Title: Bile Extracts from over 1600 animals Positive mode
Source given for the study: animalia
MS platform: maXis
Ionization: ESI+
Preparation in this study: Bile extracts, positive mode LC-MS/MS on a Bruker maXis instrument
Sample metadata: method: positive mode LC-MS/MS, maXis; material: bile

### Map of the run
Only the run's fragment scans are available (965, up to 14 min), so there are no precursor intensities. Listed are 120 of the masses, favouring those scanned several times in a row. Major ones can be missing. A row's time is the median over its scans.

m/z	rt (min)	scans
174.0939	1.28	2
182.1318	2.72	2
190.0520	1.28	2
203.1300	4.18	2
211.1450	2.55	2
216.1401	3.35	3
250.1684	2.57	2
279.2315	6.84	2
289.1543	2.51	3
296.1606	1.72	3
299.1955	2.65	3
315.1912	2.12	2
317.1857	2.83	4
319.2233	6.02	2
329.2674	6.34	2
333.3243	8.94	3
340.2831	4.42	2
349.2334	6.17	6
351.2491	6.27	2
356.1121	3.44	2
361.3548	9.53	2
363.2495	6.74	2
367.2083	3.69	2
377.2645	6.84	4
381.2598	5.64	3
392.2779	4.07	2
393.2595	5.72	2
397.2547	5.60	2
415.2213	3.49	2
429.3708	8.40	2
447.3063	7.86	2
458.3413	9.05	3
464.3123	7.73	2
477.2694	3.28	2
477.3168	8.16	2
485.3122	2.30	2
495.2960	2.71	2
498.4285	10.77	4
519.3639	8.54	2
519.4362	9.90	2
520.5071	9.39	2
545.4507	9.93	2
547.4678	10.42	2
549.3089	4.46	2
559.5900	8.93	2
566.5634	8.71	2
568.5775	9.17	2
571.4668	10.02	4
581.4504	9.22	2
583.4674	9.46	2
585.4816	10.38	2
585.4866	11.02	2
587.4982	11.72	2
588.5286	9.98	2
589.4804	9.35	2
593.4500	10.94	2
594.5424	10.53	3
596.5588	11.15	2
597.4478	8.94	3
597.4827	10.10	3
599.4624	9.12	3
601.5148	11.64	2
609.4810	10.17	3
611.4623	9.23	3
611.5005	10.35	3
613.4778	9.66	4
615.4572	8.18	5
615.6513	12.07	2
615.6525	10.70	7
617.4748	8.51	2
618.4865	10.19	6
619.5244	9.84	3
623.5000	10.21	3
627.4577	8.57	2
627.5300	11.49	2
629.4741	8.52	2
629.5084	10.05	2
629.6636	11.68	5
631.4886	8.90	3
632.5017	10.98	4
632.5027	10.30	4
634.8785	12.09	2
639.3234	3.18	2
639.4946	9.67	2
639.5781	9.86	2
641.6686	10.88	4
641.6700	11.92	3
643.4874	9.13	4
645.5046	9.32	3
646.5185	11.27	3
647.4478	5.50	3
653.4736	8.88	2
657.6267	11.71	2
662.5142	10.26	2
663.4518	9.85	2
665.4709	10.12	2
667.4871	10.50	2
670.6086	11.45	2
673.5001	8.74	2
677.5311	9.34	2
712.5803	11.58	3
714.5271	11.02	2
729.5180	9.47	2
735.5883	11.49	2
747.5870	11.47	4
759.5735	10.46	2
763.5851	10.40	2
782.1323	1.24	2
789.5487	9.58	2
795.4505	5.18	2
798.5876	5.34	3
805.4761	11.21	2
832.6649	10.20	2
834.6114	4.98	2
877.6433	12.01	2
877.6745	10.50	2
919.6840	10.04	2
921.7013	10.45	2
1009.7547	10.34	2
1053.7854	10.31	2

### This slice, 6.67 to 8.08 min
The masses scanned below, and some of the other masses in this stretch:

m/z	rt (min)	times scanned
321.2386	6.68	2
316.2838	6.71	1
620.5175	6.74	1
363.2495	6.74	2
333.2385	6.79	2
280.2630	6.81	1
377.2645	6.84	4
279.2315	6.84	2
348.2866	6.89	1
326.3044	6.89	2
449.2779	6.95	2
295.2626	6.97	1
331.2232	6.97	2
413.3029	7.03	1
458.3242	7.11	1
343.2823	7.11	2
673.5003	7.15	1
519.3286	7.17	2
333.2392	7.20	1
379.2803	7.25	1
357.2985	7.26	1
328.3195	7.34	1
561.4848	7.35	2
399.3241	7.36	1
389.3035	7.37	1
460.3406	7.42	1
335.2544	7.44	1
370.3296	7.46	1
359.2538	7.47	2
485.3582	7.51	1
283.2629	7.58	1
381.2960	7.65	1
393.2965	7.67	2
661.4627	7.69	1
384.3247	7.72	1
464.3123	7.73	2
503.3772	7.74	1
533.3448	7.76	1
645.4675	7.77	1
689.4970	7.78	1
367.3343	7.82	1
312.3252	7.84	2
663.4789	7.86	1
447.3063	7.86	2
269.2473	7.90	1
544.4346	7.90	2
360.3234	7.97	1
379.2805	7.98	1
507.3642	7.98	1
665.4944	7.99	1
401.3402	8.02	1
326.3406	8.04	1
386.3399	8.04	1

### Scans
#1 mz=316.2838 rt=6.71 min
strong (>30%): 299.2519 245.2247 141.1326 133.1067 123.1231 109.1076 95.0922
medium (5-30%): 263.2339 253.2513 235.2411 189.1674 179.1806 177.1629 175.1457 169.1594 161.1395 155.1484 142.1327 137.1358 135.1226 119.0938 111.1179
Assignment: Tentative composition C18H38NO3+. Much of the strong signal is not assigned to this ion.

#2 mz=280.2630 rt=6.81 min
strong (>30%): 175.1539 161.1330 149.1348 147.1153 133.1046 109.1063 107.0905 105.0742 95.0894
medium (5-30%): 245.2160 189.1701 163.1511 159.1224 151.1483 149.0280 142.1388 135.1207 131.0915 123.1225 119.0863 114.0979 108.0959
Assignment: Composition C18H34NO+; not identified further. Much of the strong signal is not assigned to this ion.

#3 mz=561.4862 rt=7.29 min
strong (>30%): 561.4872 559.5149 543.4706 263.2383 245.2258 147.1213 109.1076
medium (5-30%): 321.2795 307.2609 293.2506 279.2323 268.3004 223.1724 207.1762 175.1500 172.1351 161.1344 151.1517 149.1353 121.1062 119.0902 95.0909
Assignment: Composition C36H65O4+; not identified further. Much of the strong signal is not assigned to this ion.

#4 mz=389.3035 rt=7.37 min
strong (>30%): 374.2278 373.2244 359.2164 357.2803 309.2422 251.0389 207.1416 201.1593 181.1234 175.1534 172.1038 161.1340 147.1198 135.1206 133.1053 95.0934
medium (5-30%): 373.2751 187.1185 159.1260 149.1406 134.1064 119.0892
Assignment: Tentative composition C25H41O3+. Much of the strong signal is not assigned to this ion.

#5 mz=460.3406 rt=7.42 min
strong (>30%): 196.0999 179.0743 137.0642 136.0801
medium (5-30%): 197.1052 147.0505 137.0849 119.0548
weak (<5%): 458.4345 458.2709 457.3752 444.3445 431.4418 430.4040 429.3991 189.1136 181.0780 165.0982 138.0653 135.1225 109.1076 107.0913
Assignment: Composition C28H46NO4+; not identified further. This scan alone may not settle the call. Much of the strong signal is not assigned to this ion.

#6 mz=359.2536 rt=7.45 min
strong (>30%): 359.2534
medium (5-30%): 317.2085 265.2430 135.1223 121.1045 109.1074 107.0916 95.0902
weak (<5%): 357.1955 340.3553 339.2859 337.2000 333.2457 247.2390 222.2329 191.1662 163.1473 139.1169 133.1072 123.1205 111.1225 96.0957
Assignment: Tentative composition C21H36NaO3+. This scan alone may not settle the call.

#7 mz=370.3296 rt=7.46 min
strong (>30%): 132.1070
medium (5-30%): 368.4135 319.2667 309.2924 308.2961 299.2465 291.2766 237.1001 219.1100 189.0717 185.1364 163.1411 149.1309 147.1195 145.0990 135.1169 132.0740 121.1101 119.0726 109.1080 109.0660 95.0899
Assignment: Composition C22H44NO3+; not identified further. This scan alone may not settle the call. Much of the strong signal is not assigned to this ion.

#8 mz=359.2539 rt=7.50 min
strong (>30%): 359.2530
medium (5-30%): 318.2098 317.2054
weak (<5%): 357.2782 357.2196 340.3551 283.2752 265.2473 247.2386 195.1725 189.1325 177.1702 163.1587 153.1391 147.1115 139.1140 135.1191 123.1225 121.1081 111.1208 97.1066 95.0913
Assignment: C21H36NaO3+; most likely C21H36O3 as [M+Na]+. No structure assigned. This scan alone may not settle the call.
Peaks:
- 317.2054 C18H30NaO3+
- 359.2530 C21H36NaO3+ precursor

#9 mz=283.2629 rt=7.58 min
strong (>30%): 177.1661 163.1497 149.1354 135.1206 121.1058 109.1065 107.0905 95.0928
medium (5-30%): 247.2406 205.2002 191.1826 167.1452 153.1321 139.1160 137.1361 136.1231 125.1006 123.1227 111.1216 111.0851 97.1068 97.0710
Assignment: Composition C18H35O2+; not identified further. This scan alone may not settle the call. Much of the strong signal is not assigned to this ion.

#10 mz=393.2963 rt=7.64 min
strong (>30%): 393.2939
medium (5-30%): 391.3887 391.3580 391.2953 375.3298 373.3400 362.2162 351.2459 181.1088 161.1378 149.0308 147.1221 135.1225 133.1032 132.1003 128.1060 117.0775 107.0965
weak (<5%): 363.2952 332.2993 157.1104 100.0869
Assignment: No confident match or formula.

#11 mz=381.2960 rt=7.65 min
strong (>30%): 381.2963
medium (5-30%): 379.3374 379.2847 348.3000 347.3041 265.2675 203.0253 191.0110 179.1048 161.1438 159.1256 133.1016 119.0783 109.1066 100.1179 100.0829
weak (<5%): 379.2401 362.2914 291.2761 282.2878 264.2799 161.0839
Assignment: Composition C21H42NaO4+; not identified further. This ion alone may not settle the call.

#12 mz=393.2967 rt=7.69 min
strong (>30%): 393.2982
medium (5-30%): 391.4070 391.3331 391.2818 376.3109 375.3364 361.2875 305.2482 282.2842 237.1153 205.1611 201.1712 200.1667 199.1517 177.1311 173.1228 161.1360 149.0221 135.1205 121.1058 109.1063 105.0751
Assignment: Composition C24H41O4+; not identified further. This scan alone may not settle the call. Much of the strong signal is not assigned to this ion.

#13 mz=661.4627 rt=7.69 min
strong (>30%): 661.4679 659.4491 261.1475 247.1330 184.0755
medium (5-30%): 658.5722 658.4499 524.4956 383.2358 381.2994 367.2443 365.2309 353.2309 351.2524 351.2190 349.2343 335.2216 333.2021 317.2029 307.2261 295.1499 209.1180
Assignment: Ranked ion formulas (unconfirmed): C34H65N2O10+, score 0.15.

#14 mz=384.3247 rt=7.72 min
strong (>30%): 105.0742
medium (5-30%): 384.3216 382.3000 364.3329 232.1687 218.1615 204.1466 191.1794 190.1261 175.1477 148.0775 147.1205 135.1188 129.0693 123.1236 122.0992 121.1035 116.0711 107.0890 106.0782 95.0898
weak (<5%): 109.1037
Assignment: Composition C26H42NO+; not identified further. Much of the strong signal is not assigned to this ion.

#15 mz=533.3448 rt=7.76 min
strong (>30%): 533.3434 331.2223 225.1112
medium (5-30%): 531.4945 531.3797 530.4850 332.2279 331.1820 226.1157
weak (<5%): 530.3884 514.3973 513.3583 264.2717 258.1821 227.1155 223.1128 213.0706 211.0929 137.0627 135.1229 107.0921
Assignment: C29H50NaO7+; most likely C29H50O7 as [M+Na]+. No structure assigned.
Peaks:
- 331.2223 C19H32NaO3+
- 533.3434 C29H50NaO7+ precursor

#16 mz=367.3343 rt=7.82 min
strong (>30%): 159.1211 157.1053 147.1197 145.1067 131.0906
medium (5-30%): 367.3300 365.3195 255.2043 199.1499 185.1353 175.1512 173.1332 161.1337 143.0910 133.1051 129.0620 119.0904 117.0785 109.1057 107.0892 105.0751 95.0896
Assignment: Tentative composition C27H43+. Much of the strong signal is not assigned to this ion.

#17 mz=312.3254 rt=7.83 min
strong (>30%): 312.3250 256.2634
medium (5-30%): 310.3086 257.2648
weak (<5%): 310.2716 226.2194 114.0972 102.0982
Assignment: Tentative composition C20H42NO+. This scan alone may not settle the call.
Peaks:
- 256.2634 C16H34NO+
- 312.3250 C20H42NO+ precursor

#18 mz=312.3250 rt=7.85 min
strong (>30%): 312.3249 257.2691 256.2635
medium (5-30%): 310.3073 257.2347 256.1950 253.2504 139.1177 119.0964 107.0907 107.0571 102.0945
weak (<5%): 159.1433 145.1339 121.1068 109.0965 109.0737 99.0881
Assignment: Tentative composition C20H42NO+. This scan alone may not settle the call.
Peaks:
- 253.2504 C17H33O+
- 256.2635 C16H34NO+
- 312.3249 C20H42NO+ precursor

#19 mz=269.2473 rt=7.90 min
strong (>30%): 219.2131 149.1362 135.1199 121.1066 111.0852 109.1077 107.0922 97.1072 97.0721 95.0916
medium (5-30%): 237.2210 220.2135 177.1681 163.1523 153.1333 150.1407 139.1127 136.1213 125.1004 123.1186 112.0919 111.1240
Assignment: Tentative composition C17H33O2+. Much of the strong signal is not assigned to this ion.

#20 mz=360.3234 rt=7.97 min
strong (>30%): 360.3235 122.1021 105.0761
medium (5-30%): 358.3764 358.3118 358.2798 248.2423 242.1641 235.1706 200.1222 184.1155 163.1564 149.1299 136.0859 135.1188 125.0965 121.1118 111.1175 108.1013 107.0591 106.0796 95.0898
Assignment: Composition C24H42NO+; not identified further. This scan alone may not settle the call. Much of the strong signal is not assigned to this ion.

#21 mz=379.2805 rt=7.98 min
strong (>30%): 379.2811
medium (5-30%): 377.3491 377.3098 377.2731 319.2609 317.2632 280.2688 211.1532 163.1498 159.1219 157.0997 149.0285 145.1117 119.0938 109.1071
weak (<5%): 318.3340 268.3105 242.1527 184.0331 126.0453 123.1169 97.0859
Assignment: Tentative composition C23H39O4+. This scan alone may not settle the call.

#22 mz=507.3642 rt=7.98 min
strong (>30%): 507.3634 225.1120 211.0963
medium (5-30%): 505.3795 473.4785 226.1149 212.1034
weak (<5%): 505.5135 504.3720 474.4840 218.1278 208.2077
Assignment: Tentative composition C28H52NaO6+.
Peaks:
- 211.0963 C11H15O4+
- 225.1120 C12H17O4+
- 507.3634 C28H52NaO6+ precursor

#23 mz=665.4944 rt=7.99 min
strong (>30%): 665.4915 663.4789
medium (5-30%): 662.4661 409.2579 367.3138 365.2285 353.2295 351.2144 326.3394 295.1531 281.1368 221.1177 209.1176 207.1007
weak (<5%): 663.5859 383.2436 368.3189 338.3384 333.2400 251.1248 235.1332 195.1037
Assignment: Tentative composition C37H70NaO8+. This scan alone may not settle the call.
Peaks:
- 209.1176 C12H17O3+
- 221.1177 C13H17O3+
- 235.1332 C14H19O3+
- 409.2579 C21H38NaO6+
- 665.4915 C37H70NaO8+ precursor

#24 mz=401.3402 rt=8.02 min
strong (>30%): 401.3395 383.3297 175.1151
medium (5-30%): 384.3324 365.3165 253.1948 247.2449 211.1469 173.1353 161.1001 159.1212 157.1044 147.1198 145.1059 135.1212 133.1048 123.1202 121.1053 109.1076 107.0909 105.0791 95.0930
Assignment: Composition C27H45O2+; not identified further. Much of the strong signal is not assigned to this ion.

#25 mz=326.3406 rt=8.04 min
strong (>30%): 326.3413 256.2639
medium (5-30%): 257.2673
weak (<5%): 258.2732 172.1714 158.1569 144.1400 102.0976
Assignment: Composition C21H44NO+; not identified further. This scan alone may not settle the call.
Peaks:
- 256.2639 C16H34NO+
- 326.3413 C21H44NO+ precursor

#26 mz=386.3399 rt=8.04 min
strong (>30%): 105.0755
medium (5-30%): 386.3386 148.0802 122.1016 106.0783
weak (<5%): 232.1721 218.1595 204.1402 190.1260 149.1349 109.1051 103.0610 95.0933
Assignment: Tentative composition C26H44NO+. This scan alone may not settle the call. Much of the strong signal is not assigned to this ion.

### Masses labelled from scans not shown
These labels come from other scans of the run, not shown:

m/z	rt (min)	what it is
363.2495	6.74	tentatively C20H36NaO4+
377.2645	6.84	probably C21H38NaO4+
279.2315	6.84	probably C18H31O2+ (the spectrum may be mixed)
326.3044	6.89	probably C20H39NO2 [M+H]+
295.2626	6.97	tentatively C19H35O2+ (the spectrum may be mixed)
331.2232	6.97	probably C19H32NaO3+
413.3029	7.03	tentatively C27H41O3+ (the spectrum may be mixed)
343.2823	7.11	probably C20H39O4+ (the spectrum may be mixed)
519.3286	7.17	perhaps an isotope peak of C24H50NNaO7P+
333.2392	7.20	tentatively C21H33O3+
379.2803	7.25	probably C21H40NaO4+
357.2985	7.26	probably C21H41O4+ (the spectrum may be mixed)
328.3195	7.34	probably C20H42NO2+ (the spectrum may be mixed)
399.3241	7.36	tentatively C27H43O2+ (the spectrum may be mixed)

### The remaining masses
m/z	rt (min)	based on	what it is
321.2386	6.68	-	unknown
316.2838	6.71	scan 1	tentatively C18H38NO3+ (the spectrum may be mixed)
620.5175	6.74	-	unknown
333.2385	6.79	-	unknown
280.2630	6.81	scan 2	probably C18H34NO+ (the spectrum may be mixed)
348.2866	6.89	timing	probably [M+Na]+ of the molecule that gives 326.3044 (C20H39NO2)
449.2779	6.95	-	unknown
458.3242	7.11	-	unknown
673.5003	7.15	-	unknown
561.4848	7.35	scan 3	probably C36H65O4+ (the spectrum may be mixed)
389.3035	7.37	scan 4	tentatively C25H41O3+ (the spectrum may be mixed)
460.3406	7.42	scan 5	probably C28H46NO4+ (the spectrum may be mixed)
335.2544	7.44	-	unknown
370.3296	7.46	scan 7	probably C22H44NO3+ (the spectrum may be mixed)
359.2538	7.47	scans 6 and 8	probably C21H36O3 [M+Na]+
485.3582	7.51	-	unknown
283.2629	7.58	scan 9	probably C18H35O2+ (the spectrum may be mixed)
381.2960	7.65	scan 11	probably C21H42NaO4+
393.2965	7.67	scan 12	probably C24H41O4+ (the spectrum may be mixed)
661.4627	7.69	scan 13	unknown
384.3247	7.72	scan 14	probably C26H42NO+ (the spectrum may be mixed)
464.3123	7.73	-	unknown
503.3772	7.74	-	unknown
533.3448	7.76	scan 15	probably C29H50O7 [M+Na]+
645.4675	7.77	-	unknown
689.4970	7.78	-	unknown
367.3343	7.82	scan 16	tentatively C27H43+ (the spectrum may be mixed)
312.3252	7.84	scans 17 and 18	tentatively C20H42NO+
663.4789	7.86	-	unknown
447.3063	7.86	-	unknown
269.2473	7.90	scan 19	tentatively C17H33O2+ (the spectrum may be mixed)
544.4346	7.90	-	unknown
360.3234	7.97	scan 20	probably C24H42NO+ (the spectrum may be mixed)
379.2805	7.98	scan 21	tentatively C23H39O4+
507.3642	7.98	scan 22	tentatively C28H52NaO6+
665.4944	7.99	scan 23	tentatively C37H70NaO8+
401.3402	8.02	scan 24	probably C27H45O2+ (the spectrum may be mixed)
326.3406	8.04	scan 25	probably C21H44NO+
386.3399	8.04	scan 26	tentatively C26H44NO+ (the spectrum may be mixed)

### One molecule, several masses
- At 6.89 min, 2 masses probably come from one molecule, C20H39NO2: 326.3044 [M+H]+ and 348.2866 [M+Na]+.